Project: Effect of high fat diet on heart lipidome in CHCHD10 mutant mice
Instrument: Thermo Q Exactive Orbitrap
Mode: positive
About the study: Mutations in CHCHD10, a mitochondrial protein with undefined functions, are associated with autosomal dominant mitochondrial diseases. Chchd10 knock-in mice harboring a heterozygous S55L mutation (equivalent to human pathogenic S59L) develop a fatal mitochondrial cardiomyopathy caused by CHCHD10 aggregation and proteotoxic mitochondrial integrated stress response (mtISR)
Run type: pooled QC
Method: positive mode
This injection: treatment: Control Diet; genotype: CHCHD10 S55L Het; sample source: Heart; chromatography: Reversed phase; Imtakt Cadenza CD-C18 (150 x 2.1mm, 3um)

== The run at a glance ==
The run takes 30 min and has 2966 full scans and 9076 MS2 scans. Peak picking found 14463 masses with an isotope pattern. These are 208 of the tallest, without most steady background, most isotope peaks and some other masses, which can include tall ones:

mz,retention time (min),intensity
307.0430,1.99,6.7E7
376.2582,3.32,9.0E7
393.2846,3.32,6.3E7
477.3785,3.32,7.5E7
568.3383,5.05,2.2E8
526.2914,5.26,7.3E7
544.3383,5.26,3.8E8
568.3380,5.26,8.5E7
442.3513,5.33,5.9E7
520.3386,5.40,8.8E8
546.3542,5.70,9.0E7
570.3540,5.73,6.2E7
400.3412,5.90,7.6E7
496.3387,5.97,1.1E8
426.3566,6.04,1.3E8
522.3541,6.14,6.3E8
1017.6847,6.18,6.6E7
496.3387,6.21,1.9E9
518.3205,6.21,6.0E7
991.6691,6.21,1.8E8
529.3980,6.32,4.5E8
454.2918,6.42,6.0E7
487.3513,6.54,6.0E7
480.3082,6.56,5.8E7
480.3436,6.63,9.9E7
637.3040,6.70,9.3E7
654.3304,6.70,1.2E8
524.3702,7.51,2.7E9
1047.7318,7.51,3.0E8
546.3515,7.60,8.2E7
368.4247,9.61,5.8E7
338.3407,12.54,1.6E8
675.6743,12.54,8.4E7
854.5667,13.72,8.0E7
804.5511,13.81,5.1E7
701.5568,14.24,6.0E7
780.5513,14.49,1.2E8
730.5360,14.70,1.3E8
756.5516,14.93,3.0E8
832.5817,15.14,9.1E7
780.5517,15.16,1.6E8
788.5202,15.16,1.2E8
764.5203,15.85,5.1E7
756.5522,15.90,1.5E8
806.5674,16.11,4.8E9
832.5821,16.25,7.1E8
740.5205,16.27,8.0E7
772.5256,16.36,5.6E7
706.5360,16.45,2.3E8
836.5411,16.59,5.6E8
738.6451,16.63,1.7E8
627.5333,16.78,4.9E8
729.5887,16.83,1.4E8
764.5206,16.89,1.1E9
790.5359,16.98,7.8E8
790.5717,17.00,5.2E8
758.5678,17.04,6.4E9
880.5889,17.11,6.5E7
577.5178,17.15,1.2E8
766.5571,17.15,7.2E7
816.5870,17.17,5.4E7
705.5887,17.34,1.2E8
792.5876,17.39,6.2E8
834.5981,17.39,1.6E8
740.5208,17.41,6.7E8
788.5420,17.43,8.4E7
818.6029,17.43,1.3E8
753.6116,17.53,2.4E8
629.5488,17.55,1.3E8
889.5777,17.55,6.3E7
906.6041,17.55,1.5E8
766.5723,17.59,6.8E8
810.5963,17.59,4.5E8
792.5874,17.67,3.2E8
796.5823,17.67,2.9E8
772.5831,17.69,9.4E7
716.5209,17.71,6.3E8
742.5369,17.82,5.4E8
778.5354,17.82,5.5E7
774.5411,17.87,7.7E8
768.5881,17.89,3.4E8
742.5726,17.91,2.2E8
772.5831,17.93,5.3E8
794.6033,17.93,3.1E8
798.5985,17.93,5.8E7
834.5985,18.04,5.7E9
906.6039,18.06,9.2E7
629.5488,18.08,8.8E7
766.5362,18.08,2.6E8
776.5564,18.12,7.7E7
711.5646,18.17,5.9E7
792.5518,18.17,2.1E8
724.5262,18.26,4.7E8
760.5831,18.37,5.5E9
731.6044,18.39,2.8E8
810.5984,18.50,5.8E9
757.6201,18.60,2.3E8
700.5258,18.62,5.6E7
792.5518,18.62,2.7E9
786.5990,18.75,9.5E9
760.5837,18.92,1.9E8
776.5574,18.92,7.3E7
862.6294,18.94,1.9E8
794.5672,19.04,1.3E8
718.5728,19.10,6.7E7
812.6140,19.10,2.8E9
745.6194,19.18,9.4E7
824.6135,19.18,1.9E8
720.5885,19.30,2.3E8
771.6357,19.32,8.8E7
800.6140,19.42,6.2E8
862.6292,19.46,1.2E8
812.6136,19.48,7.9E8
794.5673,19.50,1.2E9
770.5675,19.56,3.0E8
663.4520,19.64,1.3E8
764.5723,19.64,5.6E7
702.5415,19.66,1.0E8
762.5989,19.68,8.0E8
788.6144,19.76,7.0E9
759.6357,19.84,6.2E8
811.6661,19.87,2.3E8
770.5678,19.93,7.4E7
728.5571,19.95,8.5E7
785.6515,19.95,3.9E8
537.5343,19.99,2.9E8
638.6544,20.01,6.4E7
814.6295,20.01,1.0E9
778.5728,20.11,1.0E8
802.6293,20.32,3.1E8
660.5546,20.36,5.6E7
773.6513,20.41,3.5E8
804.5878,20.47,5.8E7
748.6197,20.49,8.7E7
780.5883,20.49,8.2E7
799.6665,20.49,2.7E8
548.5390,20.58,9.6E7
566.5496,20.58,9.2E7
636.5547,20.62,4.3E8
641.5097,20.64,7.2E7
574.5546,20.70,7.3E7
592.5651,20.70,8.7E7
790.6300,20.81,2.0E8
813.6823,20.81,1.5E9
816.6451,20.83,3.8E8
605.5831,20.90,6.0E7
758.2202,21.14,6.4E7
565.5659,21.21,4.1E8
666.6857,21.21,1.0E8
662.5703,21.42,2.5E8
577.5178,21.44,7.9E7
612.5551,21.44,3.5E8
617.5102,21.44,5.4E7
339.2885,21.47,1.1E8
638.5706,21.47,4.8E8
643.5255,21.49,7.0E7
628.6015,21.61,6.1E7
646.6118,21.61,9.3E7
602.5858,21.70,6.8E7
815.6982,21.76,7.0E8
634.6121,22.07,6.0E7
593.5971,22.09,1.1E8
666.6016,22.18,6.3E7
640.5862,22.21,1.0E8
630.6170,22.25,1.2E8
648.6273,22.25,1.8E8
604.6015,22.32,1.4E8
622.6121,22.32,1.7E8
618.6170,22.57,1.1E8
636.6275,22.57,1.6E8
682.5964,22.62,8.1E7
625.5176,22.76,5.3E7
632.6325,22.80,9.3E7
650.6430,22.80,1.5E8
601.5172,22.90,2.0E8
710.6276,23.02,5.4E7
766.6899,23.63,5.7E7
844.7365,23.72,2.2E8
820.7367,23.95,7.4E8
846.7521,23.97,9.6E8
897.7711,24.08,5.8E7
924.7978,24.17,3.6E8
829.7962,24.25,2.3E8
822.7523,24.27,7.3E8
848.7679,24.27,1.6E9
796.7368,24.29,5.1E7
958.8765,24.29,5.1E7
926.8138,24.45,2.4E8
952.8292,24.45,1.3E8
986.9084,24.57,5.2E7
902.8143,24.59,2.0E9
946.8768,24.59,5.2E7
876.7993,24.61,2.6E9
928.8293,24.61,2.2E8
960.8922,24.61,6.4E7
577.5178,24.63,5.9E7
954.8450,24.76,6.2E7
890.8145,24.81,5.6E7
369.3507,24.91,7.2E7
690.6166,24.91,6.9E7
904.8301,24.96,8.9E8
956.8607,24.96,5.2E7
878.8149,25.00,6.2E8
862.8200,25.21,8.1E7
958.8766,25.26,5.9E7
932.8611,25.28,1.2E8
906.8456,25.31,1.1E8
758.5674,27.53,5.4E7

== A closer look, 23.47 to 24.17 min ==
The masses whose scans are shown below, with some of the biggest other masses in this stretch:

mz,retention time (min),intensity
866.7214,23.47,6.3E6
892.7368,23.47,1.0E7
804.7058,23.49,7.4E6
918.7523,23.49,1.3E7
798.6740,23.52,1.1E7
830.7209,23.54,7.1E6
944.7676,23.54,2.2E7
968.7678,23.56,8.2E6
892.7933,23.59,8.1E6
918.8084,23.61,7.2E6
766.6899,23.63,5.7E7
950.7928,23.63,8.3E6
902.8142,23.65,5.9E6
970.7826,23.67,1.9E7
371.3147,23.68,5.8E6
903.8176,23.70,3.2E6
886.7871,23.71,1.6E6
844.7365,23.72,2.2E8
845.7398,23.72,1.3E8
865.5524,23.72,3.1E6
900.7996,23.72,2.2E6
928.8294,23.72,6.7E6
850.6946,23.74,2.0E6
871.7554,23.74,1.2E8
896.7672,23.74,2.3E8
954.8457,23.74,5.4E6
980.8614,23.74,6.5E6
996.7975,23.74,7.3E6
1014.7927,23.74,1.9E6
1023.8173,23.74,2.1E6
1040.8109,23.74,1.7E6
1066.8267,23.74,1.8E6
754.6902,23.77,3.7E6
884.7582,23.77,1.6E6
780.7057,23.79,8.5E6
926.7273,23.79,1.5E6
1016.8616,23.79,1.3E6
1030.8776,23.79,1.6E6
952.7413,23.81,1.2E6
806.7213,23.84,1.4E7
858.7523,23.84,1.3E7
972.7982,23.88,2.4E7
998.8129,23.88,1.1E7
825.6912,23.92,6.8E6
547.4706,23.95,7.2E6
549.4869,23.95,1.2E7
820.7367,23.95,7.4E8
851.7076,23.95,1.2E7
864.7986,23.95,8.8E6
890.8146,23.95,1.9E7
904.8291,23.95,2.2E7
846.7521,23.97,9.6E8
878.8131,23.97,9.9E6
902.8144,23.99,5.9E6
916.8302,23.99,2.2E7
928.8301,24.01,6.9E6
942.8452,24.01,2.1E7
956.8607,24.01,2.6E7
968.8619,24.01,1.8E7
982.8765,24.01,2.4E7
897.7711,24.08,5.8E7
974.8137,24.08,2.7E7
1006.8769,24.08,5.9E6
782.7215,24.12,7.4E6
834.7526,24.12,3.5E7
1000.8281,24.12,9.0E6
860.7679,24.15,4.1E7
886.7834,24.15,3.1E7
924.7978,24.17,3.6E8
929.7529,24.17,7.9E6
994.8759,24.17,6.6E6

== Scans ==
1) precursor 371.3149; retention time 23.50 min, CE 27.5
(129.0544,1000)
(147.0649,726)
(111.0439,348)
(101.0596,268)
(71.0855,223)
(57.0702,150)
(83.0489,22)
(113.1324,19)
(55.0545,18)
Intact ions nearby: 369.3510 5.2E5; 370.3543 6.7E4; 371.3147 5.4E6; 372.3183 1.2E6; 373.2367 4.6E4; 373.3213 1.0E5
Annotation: Level 2: Di(2-ethylhexyl) adipate | C22H42O4 | [M+H]+ | C(CCCC(=O)OCC(CC)CCCC)C(=O)OCC(CC)CCCC.
Peak assignments: 55.0545 = C4H7+ | 57.0702 = C4H9+ (*CCCC) | 71.0855 = C5H11+ | 101.0596 = C5H9O2+ | 111.0439 = C6H7O2+ | 129.0544 = C6H9O3+ | 147.0649 = C6H11O4+

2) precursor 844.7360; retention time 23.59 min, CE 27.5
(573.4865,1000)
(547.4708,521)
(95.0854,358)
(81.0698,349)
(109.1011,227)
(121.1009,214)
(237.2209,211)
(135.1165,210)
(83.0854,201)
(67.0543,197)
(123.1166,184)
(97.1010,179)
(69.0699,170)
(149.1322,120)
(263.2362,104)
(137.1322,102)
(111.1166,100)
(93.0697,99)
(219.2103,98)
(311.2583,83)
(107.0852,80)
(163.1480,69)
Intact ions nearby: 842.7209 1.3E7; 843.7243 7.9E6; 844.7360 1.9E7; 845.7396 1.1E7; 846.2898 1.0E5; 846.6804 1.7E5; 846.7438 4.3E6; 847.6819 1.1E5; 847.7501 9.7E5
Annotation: [M+NH4]+ of TG 50:4, C53H94O6 (rule-based lipid annotation).
Peak assignments: 67.0543 = C5H7+ | 69.0699 = C5H9+ | 81.0698 = C6H9+ | 83.0854 = C6H11+ | 93.0697 = C7H9+ | 95.0854 = C7H11+ | 97.1010 = C7H13+ | 107.0852 = C8H11+ | 109.1011 = C8H13+ | 111.1166 = C8H15+ | 121.1009 = C9H13+ | 123.1166 = C9H15+ | 135.1165 = C10H15+ | 137.1322 = C10H17+ | 149.1322 = C11H17+ | 163.1480 = C12H19+ | 219.2103 = C16H27+ | 237.2209 = C16H29O+ | 263.2362 = C18H31O+ | 311.2583 = C19H35O3+ | 547.4708 = C35H63O4+ | 573.4865 = C37H65O4+

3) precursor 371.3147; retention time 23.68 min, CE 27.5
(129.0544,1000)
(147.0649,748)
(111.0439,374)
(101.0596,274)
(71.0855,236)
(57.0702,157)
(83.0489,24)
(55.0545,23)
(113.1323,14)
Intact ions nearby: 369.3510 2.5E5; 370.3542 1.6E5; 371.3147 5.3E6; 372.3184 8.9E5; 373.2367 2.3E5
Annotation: Putatively Di(2-ethylhexyl) adipate (C22H42O4, [M+H]+): CCCCC(CC)COC(=O)CCCCC(=O)OCC(CC)CCCC.
Peak assignments: 55.0545 = C4H7+ | 57.0702 = C4H9+ (*CCCC) | 71.0855 = C5H11+ | 101.0596 = C5H9O2+ | 111.0439 = C6H7O2+ | 129.0544 = C6H9O3+ | 147.0649 = C6H11O4+

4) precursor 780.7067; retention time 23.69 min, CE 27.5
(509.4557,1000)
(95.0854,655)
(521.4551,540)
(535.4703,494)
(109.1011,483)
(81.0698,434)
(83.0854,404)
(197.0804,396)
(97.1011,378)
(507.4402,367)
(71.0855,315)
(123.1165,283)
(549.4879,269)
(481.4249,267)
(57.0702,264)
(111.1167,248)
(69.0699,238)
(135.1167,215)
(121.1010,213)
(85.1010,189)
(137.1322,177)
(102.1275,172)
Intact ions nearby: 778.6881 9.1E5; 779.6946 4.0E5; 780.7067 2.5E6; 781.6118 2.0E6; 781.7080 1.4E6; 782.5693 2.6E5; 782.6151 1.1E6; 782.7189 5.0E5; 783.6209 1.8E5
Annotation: The ion is C48H94NO6+.
Peak assignments: 57.0702 = C4H9+ | 69.0699 = C5H9+ | 71.0855 = C5H11+ | 81.0698 = C6H9+ | 83.0854 = C6H11+ | 85.1010 = C6H13+ | 95.0854 = C7H11+ | 97.1011 = C7H13+ | 109.1011 = C8H13+ | 111.1167 = C8H15+ | 121.1010 = C9H13+ | 123.1165 = C9H15+ | 135.1167 = C10H15+ | 137.1322 = C10H17+ | 197.0804 = C10H13O4+ | 481.4249 = C30H57O4+ | 507.4402 = C32H59O4+ | 509.4557 = C32H61O4+ | 521.4551 = C33H61O4+ | 535.4703 = C34H63O4+ | 549.4879 = C35H65O4+

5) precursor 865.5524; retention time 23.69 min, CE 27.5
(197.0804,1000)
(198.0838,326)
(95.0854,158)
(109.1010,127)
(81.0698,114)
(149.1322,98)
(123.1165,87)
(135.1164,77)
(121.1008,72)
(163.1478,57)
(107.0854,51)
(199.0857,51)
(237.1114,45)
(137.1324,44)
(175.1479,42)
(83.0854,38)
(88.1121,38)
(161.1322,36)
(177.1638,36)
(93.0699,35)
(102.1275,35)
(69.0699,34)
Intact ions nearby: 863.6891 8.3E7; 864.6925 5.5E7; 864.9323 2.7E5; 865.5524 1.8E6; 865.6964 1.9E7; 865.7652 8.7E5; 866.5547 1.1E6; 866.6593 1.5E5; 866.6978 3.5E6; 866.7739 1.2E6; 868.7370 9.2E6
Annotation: Low-mass fragments fit 163.1478 C12H19+, 149.1322 C11H17+, 135.1164 C10H15+, 123.1165 C9H15+, 121.1008 C9H13+, 109.1010 C8H13+, 107.0854 C8H11+, 95.0854 C7H11+, 81.0698 C6H9+. The spectrum may be mixed.

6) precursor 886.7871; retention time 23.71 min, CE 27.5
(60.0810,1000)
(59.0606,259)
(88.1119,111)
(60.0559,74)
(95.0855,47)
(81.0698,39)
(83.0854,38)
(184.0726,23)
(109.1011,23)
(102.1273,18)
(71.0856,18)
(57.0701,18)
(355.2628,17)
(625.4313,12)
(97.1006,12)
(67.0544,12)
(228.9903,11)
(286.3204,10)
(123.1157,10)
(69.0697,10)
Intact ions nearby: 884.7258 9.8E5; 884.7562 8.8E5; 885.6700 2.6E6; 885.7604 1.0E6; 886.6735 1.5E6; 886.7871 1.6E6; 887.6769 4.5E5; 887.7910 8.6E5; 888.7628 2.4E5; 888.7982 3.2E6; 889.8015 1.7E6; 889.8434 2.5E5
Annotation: Low-mass fragments fit 88.1119 C5H14N+, 60.0810 C3H10N+, 59.0606 C2H7N2+.

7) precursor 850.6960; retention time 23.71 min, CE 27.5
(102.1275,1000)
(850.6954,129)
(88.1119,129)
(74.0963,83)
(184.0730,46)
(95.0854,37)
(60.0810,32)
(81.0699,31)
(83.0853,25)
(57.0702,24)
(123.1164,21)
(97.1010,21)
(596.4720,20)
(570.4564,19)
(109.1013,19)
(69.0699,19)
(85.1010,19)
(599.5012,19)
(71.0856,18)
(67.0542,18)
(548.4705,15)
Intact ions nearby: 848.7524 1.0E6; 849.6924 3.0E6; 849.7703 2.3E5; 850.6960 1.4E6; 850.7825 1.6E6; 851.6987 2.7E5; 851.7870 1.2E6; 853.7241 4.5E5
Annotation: The ion is C53H94NaO6+. The selected precursor is its M+1 isotope peak. The spectrum may be mixed.

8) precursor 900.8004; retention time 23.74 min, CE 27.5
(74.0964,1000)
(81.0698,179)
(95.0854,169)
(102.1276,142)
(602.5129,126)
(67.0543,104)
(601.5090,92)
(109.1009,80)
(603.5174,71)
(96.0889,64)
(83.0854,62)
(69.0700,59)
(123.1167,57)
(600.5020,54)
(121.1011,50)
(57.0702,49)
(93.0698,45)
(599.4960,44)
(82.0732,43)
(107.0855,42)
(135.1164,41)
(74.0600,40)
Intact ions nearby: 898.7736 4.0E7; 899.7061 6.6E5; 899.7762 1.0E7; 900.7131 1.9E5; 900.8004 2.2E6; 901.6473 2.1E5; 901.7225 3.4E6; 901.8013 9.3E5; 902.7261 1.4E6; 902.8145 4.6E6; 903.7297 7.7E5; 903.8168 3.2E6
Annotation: Best ion formula, uncertain: C57H106NO6+.
Peak assignments: 57.0702 = C4H9+ | 67.0543 = C5H7+ | 69.0700 = C5H9+ | 81.0698 = C6H9+ | 83.0854 = C6H11+ | 93.0698 = C7H9+ | 95.0854 = C7H11+ | 107.0855 = C8H11+ | 109.1009 = C8H13+ | 121.1011 = C9H13+ | 123.1167 = C9H15+ | 135.1164 = C10H15+ | 602.5129 = C38H68NO4+

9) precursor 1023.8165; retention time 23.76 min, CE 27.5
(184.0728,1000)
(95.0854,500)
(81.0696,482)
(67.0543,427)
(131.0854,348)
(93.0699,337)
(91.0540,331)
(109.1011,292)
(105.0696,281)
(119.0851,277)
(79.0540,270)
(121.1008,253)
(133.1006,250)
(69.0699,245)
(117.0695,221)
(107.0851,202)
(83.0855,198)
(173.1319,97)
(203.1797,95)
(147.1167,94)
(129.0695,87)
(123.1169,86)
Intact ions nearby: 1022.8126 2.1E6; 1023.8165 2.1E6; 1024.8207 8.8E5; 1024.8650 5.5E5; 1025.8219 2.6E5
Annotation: Low-mass fragments fit 173.1319 C13H17+, 147.1167 C11H15+, 133.1006 C10H13+, 131.0854 C10H11+, 129.0695 C10H9+, 123.1169 C9H15+, 121.1008 C9H13+, 119.0851 C9H11+, 117.0695 C9H9+, 109.1011 C8H13+, 107.0851 C8H11+, 105.0696 C8H9+, 95.0854 C7H11+, 93.0699 C7H9+, 91.0540 C7H7+, 83.0855 C6H11+, 81.0696 C6H9+, 79.0540 C6H7+, 69.0699 C5H9+, 67.0543 C5H7+. Possible markers: 91.0540 (benzyl or tropylium).

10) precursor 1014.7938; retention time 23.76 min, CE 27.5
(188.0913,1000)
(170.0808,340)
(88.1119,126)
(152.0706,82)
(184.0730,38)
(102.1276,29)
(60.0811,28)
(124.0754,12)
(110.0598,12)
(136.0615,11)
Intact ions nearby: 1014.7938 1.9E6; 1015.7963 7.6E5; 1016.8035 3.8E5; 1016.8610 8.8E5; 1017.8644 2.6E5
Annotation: Low-mass fragments fit 170.0808 C8H12NO3+, 152.0706 C8H10NO2+, 88.1119 C5H14N+.

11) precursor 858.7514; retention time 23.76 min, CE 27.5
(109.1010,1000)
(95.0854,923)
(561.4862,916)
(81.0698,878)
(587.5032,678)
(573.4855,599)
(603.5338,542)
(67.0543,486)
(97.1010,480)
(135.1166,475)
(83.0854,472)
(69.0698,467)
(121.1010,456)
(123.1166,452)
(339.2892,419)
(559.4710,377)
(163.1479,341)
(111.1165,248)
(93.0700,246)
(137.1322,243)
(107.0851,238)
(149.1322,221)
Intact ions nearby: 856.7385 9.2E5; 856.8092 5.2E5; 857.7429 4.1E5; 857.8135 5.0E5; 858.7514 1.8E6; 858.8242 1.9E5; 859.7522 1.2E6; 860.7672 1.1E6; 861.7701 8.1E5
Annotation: Lipid: TG 51:4 (C54H96O6, [M+NH4]+). Only the total of carbons and double bonds is known.
Peak assignments: 67.0543 = C5H7+ | 69.0698 = C5H9+ | 81.0698 = C6H9+ | 83.0854 = C6H11+ | 93.0700 = C7H9+ | 95.0854 = C7H11+ | 97.1010 = C7H13+ | 107.0851 = C8H11+ | 109.1010 = C8H13+ | 111.1165 = C8H15+ | 121.1010 = C9H13+ | 123.1166 = C9H15+ | 135.1166 = C10H15+ | 137.1322 = C10H17+ | 149.1322 = C11H17+ | 163.1479 = C12H19+ | 339.2892 = C21H39O3+ | 559.4710 = C36H63O4+ | 561.4862 = C36H65O4+ | 573.4855 = C37H65O4+ | 587.5032 = C38H67O4+ | 603.5338 = C39H71O4+

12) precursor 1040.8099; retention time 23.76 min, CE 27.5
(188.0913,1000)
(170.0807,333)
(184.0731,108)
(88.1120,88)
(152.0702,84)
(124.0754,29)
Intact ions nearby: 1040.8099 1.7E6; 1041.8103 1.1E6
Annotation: Low-mass fragments fit 170.0807 C8H12NO3+, 152.0702 C8H10NO2+, 88.1120 C5H14N+.

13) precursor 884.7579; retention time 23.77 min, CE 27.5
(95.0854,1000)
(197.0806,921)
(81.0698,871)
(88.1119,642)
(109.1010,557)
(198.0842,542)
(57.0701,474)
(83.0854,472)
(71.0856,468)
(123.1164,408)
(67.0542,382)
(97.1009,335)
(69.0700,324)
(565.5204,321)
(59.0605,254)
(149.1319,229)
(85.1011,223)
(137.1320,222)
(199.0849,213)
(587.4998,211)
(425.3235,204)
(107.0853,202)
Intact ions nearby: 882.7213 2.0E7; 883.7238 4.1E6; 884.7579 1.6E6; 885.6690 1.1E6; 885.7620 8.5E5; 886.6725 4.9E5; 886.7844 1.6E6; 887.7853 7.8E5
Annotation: Low-mass fragments fit 149.1319 C11H17+, 137.1320 C10H17+, 123.1164 C9H15+, 109.1010 C8H13+, 107.0853 C8H11+, 97.1009 C7H13+, 95.0854 C7H11+, 88.1119 C5H14N+, 85.1011 C6H13+, 83.0854 C6H11+, 81.0698 C6H9+, 71.0856 C5H11+, 69.0700 C5H9+, 67.0542 C5H7+, 59.0605 C2H7N2+, 57.0701 C4H9+.

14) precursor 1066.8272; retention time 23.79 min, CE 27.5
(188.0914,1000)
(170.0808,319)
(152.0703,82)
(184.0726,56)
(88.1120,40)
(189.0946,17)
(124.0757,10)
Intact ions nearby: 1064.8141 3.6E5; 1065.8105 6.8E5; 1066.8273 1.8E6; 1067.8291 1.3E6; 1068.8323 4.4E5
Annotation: Low-mass fragments fit 170.0808 C8H12NO3+, 152.0703 C8H10NO2+.

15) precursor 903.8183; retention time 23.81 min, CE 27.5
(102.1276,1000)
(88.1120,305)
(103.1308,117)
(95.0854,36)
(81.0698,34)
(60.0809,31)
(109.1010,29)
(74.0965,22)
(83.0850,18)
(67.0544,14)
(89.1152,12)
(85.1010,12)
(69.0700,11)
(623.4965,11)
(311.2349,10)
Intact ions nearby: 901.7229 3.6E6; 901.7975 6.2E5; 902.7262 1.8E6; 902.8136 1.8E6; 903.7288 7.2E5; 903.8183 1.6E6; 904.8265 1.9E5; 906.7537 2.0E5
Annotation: The ion is C57H108NO6+. Likely class: Glycerolipids. The selected precursor is its M+1 isotope peak.

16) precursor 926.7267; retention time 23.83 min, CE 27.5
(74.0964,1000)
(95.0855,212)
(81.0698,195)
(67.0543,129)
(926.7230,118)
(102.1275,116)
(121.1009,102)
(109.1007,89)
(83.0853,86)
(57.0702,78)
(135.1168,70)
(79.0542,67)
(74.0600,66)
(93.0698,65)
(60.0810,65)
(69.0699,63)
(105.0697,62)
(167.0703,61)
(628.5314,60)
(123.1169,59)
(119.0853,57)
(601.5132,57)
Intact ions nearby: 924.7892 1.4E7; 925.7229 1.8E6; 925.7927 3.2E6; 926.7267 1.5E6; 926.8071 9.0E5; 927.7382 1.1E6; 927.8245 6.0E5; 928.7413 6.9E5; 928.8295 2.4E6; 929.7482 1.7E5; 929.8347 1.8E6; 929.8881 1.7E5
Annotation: The ion is C59H98NaO6+. The selected precursor is its M+1 isotope peak.

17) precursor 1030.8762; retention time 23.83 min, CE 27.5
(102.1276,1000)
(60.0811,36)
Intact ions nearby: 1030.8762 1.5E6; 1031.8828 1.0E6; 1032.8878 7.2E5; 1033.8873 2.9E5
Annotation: Best ion formula, uncertain: C67H116NO6+.

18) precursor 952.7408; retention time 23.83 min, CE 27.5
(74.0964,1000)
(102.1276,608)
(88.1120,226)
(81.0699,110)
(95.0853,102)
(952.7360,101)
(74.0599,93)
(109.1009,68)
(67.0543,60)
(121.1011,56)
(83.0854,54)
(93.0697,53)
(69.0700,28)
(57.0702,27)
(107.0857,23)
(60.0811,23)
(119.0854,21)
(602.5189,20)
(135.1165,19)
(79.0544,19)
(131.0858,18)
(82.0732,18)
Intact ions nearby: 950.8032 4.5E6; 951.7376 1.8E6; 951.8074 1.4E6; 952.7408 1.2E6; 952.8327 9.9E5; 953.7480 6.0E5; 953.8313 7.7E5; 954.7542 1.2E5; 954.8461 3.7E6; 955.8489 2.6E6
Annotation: Low-mass fragments fit 121.1011 C9H13+, 109.1009 C8H13+, 102.1276 C6H16N+, 95.0853 C7H11+, 93.0697 C7H9+, 88.1120 C5H14N+, 83.0854 C6H11+, 81.0699 C6H9+, 74.0964 C4H12N+, 74.0599 C3H8NO+, 67.0543 C5H7+.

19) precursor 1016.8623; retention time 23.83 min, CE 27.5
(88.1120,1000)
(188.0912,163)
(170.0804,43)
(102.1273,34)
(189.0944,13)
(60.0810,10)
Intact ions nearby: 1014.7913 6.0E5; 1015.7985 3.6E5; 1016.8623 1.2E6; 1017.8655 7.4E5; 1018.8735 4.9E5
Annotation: Best ion formula, uncertain: C66H114NO6+.
Peak assignments: 170.0804 = C8H12NO3+ | 188.0912 = C8H14NO4+

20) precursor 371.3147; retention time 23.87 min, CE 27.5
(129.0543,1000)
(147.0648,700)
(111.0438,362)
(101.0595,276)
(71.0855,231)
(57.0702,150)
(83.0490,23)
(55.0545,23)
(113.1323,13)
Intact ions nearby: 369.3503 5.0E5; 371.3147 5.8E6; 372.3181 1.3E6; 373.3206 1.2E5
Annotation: Level 2: Di(2-ethylhexyl) adipate | C22H42O4 | [M+H]+ | O(CC(CC)CCCC)C(=O)CCCCC(=O)OCC(CC)CCCC.
Peak assignments: 55.0545 = C4H7+ | 57.0702 = C4H9+ (*CCCC) | 71.0855 = C5H11+ | 101.0595 = C5H9O2+ | 111.0438 = C6H7O2+ | 129.0543 = C6H9O3+ | 147.0648 = C6H11O4+

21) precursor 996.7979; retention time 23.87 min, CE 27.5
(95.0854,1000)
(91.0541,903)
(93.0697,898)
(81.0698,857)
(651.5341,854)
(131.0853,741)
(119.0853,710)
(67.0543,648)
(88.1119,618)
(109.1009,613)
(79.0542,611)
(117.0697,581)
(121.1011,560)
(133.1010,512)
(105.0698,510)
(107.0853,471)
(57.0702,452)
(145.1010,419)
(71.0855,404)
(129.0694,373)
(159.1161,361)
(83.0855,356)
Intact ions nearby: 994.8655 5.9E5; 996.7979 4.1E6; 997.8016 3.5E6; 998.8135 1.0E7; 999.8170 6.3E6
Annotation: The ion is C65H106NO6+.
Peak assignments: 57.0702 = C4H9+ | 67.0543 = C5H7+ | 71.0855 = C5H11+ | 79.0542 = C6H7+ | 81.0698 = C6H9+ | 83.0855 = C6H11+ | 91.0541 = C7H7+ | 93.0697 = C7H9+ | 95.0854 = C7H11+ | 105.0698 = C8H9+ | 107.0853 = C8H11+ | 109.1009 = C8H13+ | 117.0697 = C9H9+ | 119.0853 = C9H11+ | 121.1011 = C9H13+ | 129.0694 = C10H9+ | 131.0853 = C10H11+ | 133.1010 = C10H13+ | 145.1010 = C11H13+ | 159.1161 = C12H15+ | 651.5341 = C43H71O4+

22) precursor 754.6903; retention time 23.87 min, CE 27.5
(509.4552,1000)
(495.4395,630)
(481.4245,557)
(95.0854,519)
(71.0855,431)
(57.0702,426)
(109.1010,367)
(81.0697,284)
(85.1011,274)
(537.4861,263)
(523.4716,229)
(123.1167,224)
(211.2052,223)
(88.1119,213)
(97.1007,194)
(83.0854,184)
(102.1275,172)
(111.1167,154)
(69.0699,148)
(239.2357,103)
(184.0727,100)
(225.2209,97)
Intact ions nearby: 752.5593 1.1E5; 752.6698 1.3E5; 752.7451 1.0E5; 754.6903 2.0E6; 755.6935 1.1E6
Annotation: The ion is C46H92NO6+.
Peak assignments: 57.0702 = C4H9+ | 69.0699 = C5H9+ | 71.0855 = C5H11+ | 81.0697 = C6H9+ | 83.0854 = C6H11+ | 85.1011 = C6H13+ | 95.0854 = C7H11+ | 97.1007 = C7H13+ | 109.1010 = C8H13+ | 111.1167 = C8H15+ | 123.1167 = C9H15+ | 211.2052 = C14H27O+ | 225.2209 = C15H29O+ | 239.2357 = C16H31O+ | 481.4245 = C30H57O4+ | 495.4395 = C31H59O4+ | 509.4552 = C32H61O4+ | 523.4716 = C33H63O4+ | 537.4861 = C34H65O4+

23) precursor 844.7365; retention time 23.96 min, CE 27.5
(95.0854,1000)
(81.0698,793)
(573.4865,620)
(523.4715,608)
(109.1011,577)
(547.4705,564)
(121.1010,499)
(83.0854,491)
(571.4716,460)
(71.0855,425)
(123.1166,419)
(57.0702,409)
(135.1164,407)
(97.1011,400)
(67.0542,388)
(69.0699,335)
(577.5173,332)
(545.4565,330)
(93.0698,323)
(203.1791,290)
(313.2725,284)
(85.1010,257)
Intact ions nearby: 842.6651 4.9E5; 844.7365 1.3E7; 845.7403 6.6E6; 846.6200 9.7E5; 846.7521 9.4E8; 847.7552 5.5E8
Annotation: triacylglycerol; TG 50:4; C53H94O6; [M+NH4]+. Only the total of carbons and double bonds is known.
Peak assignments: 57.0702 = C4H9+ | 67.0542 = C5H7+ | 69.0699 = C5H9+ | 71.0855 = C5H11+ | 81.0698 = C6H9+ | 83.0854 = C6H11+ | 85.1010 = C6H13+ | 93.0698 = C7H9+ | 95.0854 = C7H11+ | 97.1011 = C7H13+ | 109.1011 = C8H13+ | 121.1010 = C9H13+ | 123.1166 = C9H15+ | 135.1164 = C10H15+ | 203.1791 = C15H23+ | 313.2725 = C19H37O3+ | 523.4715 = C33H63O4+ | 545.4565 = C35H61O4+ | 547.4705 = C35H63O4+ | 571.4716 = C37H63O4+ | 573.4865 = C37H65O4+ | 577.5173 = C37H69O4+

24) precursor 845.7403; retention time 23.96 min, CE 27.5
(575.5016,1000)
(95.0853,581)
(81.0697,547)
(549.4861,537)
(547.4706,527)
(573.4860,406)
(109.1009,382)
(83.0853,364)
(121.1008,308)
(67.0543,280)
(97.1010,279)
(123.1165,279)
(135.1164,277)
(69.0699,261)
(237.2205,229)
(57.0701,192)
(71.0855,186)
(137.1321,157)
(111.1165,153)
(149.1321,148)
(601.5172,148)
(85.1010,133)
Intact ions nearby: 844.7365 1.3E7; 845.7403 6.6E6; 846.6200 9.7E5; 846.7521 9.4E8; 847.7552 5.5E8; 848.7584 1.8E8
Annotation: Best ion formula, uncertain: C53H98NO6+.

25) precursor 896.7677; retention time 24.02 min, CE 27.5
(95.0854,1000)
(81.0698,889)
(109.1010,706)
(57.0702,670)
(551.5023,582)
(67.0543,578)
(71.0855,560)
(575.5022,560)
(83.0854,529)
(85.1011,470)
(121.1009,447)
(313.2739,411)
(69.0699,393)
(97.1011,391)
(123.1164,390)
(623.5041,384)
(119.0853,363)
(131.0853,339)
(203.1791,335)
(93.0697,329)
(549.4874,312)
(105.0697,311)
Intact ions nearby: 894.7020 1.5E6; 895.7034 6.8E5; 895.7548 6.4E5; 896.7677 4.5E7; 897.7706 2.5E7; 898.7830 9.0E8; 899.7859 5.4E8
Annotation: [M+NH4]+ of TG 54:6, C57H98O6 (rule-based lipid annotation). Sum composition; the individual chains are not resolved.
Peak assignments: 57.0702 = C4H9+ | 67.0543 = C5H7+ | 69.0699 = C5H9+ | 71.0855 = C5H11+ | 81.0698 = C6H9+ | 83.0854 = C6H11+ | 85.1011 = C6H13+ | 93.0697 = C7H9+ | 95.0854 = C7H11+ | 97.1011 = C7H13+ | 105.0697 = C8H9+ | 109.1010 = C8H13+ | 119.0853 = C9H11+ | 121.1009 = C9H13+ | 123.1164 = C9H15+ | 131.0853 = C10H11+ | 203.1791 = C15H23+ | 313.2739 = C19H37O3+ | 549.4874 = C35H65O4+ | 551.5023 = C35H67O4+ | 575.5022 = C37H67O4+ | 623.5041 = C41H67O4+

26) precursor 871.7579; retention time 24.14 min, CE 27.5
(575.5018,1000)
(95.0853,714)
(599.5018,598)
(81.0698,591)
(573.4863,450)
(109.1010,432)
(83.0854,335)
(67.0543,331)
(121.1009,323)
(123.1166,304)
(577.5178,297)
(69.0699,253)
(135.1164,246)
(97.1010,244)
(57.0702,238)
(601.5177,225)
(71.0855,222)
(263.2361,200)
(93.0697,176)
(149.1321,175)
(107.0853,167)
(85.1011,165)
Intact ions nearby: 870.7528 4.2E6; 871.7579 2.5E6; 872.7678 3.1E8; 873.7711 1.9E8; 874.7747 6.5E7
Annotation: Best ion formula, uncertain: C55H100NO6+.

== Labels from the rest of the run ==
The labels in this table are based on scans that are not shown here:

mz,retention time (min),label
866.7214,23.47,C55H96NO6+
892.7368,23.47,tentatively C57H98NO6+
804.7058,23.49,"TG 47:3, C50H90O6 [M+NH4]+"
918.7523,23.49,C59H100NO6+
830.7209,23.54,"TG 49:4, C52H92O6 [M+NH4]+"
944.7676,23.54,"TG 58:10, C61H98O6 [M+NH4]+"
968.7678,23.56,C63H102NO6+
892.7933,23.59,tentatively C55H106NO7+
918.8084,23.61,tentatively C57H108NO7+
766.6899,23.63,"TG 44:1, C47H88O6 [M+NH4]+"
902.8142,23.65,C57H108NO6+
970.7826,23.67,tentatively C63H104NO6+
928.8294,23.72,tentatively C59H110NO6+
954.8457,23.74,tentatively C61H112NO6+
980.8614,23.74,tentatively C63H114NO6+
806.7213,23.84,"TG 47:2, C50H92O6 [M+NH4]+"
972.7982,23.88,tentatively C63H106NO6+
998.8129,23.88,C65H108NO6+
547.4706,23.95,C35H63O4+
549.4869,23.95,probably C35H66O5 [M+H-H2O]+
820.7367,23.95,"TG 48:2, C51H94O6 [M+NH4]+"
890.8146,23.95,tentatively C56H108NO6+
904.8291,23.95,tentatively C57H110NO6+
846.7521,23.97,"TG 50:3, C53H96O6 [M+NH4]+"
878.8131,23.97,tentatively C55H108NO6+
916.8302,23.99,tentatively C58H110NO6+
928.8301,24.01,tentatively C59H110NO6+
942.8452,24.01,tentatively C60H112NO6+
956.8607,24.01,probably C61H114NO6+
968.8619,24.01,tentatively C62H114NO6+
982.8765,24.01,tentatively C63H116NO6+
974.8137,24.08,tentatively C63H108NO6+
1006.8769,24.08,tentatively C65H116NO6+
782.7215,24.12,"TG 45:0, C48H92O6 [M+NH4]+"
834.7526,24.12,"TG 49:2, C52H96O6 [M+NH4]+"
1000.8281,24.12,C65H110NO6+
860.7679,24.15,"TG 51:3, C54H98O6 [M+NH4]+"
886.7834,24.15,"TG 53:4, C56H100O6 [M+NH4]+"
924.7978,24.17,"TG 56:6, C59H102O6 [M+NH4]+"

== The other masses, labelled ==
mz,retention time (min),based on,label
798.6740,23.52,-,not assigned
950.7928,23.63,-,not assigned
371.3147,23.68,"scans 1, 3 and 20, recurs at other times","putatively Di(2-ethylhexyl) adipate, C22H42O4 [M+H]+, usually a lab contaminant (perhaps background, or a peak's tail)"
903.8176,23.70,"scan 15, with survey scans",probably an isotope peak of 902.8142
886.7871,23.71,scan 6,not assigned
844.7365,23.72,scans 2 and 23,"TG 50:4, C53H94O6 [M+NH4]+"
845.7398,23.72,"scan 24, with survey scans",probably an isotope peak of 844.7365
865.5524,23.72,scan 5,not assigned
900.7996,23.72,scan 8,tentatively C57H106NO6+
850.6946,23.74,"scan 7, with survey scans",probably an isotope peak of 849.6927
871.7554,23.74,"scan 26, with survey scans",probably an isotope peak of 870.7520
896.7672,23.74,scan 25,"TG 54:6, C57H98O6 [M+NH4]+"
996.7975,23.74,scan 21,C65H106NO6+
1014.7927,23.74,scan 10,not assigned
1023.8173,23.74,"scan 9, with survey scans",probably an isotope peak of 1022.8109
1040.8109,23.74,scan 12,not assigned
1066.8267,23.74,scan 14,not assigned
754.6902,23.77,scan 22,C46H92NO6+
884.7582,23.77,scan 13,not assigned
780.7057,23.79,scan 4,C48H94NO6+
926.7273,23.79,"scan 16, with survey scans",probably an isotope peak of 925.7225
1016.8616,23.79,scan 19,tentatively C66H114NO6+
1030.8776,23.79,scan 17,tentatively C67H116NO6+
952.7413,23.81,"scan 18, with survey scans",probably an isotope peak of 951.7378
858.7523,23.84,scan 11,"TG 51:4, C54H96O6 [M+NH4]+"
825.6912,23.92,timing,probably [M+Na]+ of the molecule that gives 820.7367 (TG 48:2)
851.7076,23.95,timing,probably [M+Na]+ of the molecule that gives 846.7521 (TG 50:3)
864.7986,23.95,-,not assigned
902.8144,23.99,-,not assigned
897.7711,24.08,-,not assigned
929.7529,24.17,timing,probably [M+Na]+ of the molecule that gives 924.7978 (TG 56:6)
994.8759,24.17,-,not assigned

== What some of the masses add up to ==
- At 23.95 min, 2 masses probably come from one molecule, TG 48:2 (C51H94O6): 820.7367 [M+NH4]+ and 825.6912 [M+Na]+.
- At 23.97 min, 2 masses probably come from one molecule, TG 50:3 (C53H96O6): 846.7521 [M+NH4]+ and 851.7076 [M+Na]+.
- At 24.17 min, 2 masses probably come from one molecule, TG 56:6 (C59H102O6): 924.7978 [M+NH4]+ and 929.7529 [M+Na]+.